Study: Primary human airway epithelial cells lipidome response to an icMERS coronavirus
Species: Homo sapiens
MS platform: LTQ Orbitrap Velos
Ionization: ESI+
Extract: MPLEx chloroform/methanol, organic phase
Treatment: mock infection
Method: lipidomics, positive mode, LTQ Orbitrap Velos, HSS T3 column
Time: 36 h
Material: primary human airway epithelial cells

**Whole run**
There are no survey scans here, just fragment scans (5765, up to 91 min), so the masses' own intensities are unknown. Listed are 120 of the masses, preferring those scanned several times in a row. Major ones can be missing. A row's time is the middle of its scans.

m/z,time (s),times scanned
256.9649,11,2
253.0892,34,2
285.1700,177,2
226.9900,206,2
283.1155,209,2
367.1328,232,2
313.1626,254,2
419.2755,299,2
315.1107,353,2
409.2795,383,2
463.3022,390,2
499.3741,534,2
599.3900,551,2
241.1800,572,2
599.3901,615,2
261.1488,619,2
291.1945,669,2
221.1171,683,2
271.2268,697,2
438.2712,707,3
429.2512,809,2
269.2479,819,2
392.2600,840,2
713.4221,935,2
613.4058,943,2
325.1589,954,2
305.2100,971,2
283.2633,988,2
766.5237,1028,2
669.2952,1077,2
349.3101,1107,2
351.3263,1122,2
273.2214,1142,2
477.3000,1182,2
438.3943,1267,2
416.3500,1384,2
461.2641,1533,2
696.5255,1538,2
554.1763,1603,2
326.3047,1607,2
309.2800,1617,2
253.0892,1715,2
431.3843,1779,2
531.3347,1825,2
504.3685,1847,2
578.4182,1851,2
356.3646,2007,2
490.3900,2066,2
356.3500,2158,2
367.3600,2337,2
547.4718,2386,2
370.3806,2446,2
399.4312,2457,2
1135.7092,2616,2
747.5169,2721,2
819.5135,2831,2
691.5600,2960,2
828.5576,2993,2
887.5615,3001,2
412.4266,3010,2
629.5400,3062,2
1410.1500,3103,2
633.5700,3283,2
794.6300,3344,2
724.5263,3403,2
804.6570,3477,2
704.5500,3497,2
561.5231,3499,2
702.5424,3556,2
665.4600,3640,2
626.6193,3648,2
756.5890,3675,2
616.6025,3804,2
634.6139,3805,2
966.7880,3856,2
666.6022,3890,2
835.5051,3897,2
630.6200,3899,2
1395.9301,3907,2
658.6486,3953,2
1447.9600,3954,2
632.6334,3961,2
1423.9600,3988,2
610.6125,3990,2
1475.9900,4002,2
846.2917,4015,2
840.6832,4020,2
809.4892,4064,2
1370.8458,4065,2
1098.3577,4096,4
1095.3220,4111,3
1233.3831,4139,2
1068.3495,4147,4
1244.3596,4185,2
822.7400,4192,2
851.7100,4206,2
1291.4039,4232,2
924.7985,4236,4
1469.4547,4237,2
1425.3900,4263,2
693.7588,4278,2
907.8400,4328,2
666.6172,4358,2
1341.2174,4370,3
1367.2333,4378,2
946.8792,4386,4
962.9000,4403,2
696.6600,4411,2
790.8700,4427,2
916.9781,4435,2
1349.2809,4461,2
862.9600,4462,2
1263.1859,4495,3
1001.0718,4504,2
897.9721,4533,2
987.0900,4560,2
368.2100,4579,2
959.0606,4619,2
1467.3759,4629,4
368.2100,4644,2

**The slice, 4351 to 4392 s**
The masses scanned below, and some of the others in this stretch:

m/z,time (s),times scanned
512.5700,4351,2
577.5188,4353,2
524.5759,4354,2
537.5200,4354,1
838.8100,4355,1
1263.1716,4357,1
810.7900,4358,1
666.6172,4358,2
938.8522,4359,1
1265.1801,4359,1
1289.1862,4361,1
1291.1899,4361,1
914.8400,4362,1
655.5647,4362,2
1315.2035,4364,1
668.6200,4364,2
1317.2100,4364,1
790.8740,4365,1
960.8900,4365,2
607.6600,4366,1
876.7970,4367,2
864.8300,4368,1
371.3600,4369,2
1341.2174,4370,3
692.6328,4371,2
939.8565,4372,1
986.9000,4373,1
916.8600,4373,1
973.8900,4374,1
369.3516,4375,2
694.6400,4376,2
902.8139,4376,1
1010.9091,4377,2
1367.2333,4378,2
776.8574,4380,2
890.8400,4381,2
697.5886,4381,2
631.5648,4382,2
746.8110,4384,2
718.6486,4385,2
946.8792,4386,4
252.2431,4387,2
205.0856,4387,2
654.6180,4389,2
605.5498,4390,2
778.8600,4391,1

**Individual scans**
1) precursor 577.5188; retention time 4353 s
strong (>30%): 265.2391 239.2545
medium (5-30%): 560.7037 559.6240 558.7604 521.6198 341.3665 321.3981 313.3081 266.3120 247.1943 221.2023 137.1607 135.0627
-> Ion formula C37H69O4+; adduct and structure open. This scan alone may not settle the call.

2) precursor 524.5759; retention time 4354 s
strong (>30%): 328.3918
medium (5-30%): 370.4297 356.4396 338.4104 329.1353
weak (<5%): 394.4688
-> Ion formula C35H74NO+; adduct and structure open. This scan alone may not settle the call.

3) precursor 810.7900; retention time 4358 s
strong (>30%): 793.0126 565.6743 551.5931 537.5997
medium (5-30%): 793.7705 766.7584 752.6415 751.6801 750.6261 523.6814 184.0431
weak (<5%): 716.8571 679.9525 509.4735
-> Tentative composition C51H104NO5+.

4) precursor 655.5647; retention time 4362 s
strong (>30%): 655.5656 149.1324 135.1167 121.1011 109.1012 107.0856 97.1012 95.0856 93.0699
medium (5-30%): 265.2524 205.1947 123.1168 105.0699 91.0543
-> Ion C43H75O4+, likely [M+H-H2O]+ of C43H76O5; structure open. (p = 0.75).
Peak assignments:
  655.5656 C43H75O4+ (precursor)
  265.2524 C18H33O+
  205.1947 C15H25+
  149.1324 C11H17+
  135.1167 C10H15+
  123.1168 C9H15+
  121.1011 C9H13+
  109.1012 C8H13+
  107.0856 C8H11+
  105.0699 C8H9+
  97.1012 C7H13+
  95.0856 C7H11+
  93.0699 C7H9+
  91.0543 C7H7+

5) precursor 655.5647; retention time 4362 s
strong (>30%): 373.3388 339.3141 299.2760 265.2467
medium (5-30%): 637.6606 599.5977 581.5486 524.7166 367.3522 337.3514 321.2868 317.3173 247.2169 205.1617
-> Tentative composition C43H75O4+. This scan alone may not settle the call.

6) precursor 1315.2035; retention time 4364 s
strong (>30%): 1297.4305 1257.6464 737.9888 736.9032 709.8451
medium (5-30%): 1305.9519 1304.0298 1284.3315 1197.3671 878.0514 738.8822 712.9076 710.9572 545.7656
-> Tentative composition C90H156NO4+. Another ion of the same compound would help confirm this. Some main peaks are unassigned, so the spectrum may be mixed.

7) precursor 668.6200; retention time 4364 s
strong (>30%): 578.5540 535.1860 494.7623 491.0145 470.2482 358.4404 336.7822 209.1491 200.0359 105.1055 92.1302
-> Tentative composition C41H82NO5+.

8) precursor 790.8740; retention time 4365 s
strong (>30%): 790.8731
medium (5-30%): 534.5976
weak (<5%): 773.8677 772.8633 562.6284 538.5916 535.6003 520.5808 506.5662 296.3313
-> Ion C54H112NO+, likely [M+H]+ of C54H111NO; structure open. (p = 0.72).
Peak assignments:
  790.8731 C54H112NO+ (precursor)
  772.8633 C54H110N+
  562.6284 C39H80N+
  538.5916 C36H76NO+
  534.5976 C37H76N+
  520.5808 C36H74N+
  506.5662 C35H72N+
  296.3313 C20H42N+
Chance of each structure for C54H111NO [M+H]+:
  N,N-dioctadecyloctadecan-1-amine oxide, CCCCCCCCCCCCCCCCCC[N+]([O-])(CCCCCCCCCCCCCCCCCC)CCCCCCCCCCCCCCCCCC (48%)
  other (52%)

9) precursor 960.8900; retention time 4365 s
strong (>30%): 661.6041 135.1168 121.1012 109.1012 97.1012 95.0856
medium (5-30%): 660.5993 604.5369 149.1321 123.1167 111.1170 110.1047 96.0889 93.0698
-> By mass alone: 149.1321 C11H17+, 135.1168 C10H15+, 123.1167 C9H15+, 121.1012 C9H13+, 111.1170 C8H15+, 109.1012 C8H13+, 97.1012 C7H13+, 95.0856 C7H11+, 93.0698 C7H9+. No confident formula. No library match. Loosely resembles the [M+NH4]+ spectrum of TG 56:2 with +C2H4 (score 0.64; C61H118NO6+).

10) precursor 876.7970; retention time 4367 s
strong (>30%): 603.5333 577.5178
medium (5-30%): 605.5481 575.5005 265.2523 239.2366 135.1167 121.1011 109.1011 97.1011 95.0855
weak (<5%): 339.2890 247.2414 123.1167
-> triacylglycerol; TG 52:2; C55H102O6; [M+NH4]+.
Peak assignments:
  605.5481 C39H73O4+
  603.5333 C39H71O4+
  577.5178 C37H69O4+
  575.5005 C37H67O4+
  265.2523 C18H33O+
  247.2414 C18H31+
  239.2366 C16H31O+
  135.1167 C10H15+
  123.1167 C9H15+
  121.1011 C9H13+
  109.1011 C8H13+
  97.1011 C7H13+
  95.0855 C7H11+

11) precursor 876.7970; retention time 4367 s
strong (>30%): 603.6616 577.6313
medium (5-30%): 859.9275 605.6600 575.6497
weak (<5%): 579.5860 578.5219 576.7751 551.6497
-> Tentative composition C55H106NO6+.
Peak assignments:
  605.6600 C42H85O+
  577.6313 C40H81O+
  575.6497 C41H83+

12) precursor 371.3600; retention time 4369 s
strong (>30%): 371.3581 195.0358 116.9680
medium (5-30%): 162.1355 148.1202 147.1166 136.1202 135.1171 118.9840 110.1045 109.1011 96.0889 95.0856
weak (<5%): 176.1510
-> By mass alone: 147.1166 C11H15+, 135.1171 C10H15+, 109.1011 C8H13+, 95.0856 C7H11+. No confident formula. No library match.

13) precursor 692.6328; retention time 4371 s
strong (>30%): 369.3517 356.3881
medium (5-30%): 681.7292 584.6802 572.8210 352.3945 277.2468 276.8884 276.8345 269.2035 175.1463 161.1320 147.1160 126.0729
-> Tentative composition C47H82NO2+. This scan alone may not settle the call. (p = 0.74).
Peak assignments:
  369.3517 C27H45+
  356.3881 C23H50NO+
  352.3945 C24H50N+
  161.1320 C12H17+
  147.1160 C11H15+

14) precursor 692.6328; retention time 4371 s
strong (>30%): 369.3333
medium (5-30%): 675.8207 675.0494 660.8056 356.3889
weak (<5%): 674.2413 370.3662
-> Tentative composition C47H82NO2+. This scan alone may not settle the call. Some main peaks are unassigned, so the spectrum may be mixed.

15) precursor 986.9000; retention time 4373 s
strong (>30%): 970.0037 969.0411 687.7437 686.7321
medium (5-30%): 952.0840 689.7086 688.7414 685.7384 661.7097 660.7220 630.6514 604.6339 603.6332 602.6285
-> Tentative composition C63H118NO6+. The selected precursor is its M+2 isotope peak.

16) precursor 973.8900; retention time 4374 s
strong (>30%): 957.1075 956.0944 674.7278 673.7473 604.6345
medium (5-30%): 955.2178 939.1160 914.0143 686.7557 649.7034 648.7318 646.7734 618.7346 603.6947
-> Tentative composition C62H118NO6+. The selected precursor is its M+1 isotope peak. (p = 0.53)

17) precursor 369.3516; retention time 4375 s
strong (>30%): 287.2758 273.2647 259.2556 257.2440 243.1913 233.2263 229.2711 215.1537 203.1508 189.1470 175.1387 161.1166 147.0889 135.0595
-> Ion formula C27H45+; adduct and structure open. This scan alone may not settle the call. Some main peaks are unassigned, so the spectrum may be mixed.

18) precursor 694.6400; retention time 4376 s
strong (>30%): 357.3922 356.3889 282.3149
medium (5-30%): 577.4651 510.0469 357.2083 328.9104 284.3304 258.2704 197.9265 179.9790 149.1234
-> Tentative composition C47H82NO2+. (p = 0.83) Likely class: Steroids and steroid derivatives. The selected precursor is its M+2 isotope peak.

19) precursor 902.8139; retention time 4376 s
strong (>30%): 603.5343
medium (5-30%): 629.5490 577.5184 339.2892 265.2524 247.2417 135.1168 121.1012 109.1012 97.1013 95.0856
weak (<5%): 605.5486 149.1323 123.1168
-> Level 3: TG 54:3 | C57H104O6 | [M+NH4]+.
Peak assignments:
  629.5490 C41H73O4+
  605.5486 C39H73O4+
  603.5343 C39H71O4+
  577.5184 C37H69O4+
  339.2892 C21H39O3+
  265.2524 C18H33O+
  247.2417 C18H31+
  149.1323 C11H17+
  135.1168 C10H15+
  123.1168 C9H15+
  121.1012 C9H13+
  109.1012 C8H13+
  97.1013 C7H13+
  95.0856 C7H11+

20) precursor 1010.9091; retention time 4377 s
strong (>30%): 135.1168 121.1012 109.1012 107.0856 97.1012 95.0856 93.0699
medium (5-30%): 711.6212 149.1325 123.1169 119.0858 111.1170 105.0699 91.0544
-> Ion C65H120NO6+, likely [M+NH4]+ of C65H116O6; structure open. (p = 0.92). Likely class: Glycerolipids.
Peak assignments:
  711.6212 C46H81NO4+•
  149.1325 C11H17+
  135.1168 C10H15+
  123.1169 C9H15+
  121.1012 C9H13+
  119.0858 C9H11+
  111.1170 C8H15+
  109.1012 C8H13+
  107.0856 C8H11+
  105.0699 C8H9+
  97.1012 C7H13+
  95.0856 C7H11+
  93.0699 C7H9+
  91.0544 C7H7+

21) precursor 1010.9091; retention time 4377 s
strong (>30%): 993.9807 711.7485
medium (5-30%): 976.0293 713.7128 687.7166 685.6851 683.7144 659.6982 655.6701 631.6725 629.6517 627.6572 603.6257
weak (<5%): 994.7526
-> Tentative composition C65H120NO6+. Some main peaks are unassigned, so the spectrum may be mixed.

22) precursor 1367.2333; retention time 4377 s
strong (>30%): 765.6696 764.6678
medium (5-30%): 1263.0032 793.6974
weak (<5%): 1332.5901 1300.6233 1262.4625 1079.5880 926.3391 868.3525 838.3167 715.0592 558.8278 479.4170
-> Tentative composition C94H160NO4+. Another ion of the same compound would help confirm this. Some main peaks are unassigned, so the spectrum may be mixed.

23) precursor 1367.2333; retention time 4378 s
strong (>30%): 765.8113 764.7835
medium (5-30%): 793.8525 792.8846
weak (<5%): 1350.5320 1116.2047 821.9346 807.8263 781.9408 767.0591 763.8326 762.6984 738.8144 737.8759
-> Tentative composition C94H160NO4+. Another ion of the same compound would help confirm this. Some main peaks are unassigned, so the spectrum may be mixed.

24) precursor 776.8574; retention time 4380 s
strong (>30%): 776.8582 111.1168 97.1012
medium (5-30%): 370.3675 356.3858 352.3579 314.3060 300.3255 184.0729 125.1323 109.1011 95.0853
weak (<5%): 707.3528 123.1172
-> By mass alone: 125.1323 C9H17+, 123.1172 C9H15+, 111.1168 C8H15+, 109.1011 C8H13+, 97.1012 C7H13+, 95.0853 C7H11+. No confident formula. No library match.

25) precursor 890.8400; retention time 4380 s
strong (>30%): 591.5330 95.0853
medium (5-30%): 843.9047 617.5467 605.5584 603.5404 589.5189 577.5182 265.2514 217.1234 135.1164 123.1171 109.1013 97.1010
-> By mass alone: 135.1164 C10H15+, 123.1171 C9H15+, 109.1013 C8H13+, 97.1010 C7H13+, 95.0853 C7H11+. No confident formula. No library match.

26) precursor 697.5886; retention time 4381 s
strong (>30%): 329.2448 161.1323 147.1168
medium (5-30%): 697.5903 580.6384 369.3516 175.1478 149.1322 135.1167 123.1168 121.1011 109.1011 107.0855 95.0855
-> A weak lead: CE 20:3, C47H78O2, [M+Na]+. (p = 0.52).
Peak assignments:
  697.5903 C47H78NaO2+ (precursor)
  329.2448 C20H34NaO2+
  175.1478 C13H19+
  161.1323 C12H17+
  149.1322 C11H17+
  147.1168 C11H15+
  135.1167 C10H15+
  123.1168 C9H15+
  121.1011 C9H13+
  109.1011 C8H13+
  107.0855 C8H11+
  95.0855 C7H11+

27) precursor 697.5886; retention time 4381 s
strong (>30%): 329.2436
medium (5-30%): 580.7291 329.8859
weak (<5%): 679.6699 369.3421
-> A weak lead: CE 20:3, C47H78O2, [M+Na]+. This scan alone may not settle the call. (p = 0.51).
Peak assignments:
  329.2436 C20H34NaO2+

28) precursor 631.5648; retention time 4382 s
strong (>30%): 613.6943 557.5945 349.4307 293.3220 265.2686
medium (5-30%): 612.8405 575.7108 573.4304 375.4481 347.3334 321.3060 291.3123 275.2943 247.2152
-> Tentative composition C41H75O4+.

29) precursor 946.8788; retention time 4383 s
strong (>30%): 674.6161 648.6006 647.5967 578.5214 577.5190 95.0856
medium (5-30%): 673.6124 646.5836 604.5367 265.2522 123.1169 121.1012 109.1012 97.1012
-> triacylglycerol; TG 57:2; C60H112O6; [M+NH4]+.
Peak assignments:
  674.6161 C44H82O4+•
  673.6124 C44H81O4+
  647.5967 C42H79O4+
  577.5190 C37H69O4+
  265.2522 C18H33O+
  123.1169 C9H15+
  121.1012 C9H13+
  109.1012 C8H13+
  97.1012 C7H13+
  95.0856 C7H11+

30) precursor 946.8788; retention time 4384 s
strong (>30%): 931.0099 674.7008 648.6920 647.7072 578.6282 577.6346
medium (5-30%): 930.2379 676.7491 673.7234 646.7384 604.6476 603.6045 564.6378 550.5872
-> Ion formula C60H116NO6+; adduct and structure open.

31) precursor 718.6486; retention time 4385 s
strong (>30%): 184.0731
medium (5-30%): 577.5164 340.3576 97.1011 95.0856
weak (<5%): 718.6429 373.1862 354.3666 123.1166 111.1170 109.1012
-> By mass alone: 97.1011 C7H13+, 95.0856 C7H11+. No confident formula. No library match.

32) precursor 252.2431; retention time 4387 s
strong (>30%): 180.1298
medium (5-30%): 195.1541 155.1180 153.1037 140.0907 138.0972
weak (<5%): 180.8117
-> Ion formula C15H30N3+; adduct and structure open. This scan alone may not settle the call. Some main peaks are unassigned, so the spectrum may be mixed.

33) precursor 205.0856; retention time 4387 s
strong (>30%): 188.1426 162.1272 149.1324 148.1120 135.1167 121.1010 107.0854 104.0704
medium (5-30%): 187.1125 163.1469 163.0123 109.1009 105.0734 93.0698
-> Tentative composition C12H13O3+. The call may need more than this one scan.

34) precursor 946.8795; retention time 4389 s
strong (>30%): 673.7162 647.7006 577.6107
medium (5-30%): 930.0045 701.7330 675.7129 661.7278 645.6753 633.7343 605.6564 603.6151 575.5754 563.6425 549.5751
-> Ion formula C60H116NO6+; adduct and structure open. This scan alone may not settle the call.

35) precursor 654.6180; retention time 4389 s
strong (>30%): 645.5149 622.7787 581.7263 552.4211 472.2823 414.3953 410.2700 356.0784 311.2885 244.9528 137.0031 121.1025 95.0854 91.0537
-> Tentative composition C44H80NO2+.

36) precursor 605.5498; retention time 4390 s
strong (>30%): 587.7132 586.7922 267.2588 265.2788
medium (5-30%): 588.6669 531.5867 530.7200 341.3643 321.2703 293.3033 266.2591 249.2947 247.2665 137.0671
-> Ion formula C39H73O4+; adduct and structure open. This scan alone may not settle the call.

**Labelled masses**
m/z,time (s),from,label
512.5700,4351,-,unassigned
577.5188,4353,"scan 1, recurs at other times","probably C37H69O4+ (perhaps background, or a peak's tail)"
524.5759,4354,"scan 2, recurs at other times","probably C35H74NO+ (perhaps background, or a peak's tail)"
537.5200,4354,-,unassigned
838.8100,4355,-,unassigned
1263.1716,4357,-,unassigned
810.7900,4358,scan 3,tentatively C51H104NO5+
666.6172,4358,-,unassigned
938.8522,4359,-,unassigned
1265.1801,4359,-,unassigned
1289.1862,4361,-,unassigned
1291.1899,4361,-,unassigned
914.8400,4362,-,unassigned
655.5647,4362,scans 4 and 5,probably C43H76O5 [M+H-H2O]+
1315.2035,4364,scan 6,tentatively C90H156NO4+ (the spectrum may be mixed)
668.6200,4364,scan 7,tentatively C41H82NO5+
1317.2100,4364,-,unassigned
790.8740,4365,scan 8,probably C54H111NO [M+H]+
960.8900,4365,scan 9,unassigned
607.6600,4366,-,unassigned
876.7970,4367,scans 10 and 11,"TG 52:2, C55H102O6 [M+NH4]+"
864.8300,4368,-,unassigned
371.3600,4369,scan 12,unassigned
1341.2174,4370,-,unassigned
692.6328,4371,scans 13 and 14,tentatively C47H82NO2+
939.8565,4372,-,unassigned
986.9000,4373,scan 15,perhaps an isotope peak of C63H118NO6+
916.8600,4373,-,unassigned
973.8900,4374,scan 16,perhaps an isotope peak of C62H118NO6+
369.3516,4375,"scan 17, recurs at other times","probably C27H45+ (the spectrum may be mixed) (perhaps background, or a peak's tail)"
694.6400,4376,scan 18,perhaps an isotope peak of C47H82NO2+
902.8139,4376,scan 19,"TG 54:3, C57H104O6 [M+NH4]+"
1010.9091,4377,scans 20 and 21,probably C65H116O6 [M+NH4]+
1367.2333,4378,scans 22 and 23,tentatively C94H160NO4+ (the spectrum may be mixed)
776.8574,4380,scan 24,unassigned
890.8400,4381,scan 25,unassigned
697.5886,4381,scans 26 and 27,"tentatively CE 20:3, C47H78O2 [M+Na]+"
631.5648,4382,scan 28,tentatively C41H75O4+
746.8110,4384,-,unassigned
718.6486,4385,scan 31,unassigned
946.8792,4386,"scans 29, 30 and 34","TG 57:2, C60H112O6 [M+NH4]+"
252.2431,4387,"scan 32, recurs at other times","probably C15H30N3+ (the spectrum may be mixed) (perhaps background, or a peak's tail)"
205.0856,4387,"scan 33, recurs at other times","tentatively C12H13O3+ (perhaps background, or a peak's tail)"
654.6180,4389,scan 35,tentatively C44H80NO2+
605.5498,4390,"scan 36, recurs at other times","probably C39H73O4+ (perhaps background, or a peak's tail)"
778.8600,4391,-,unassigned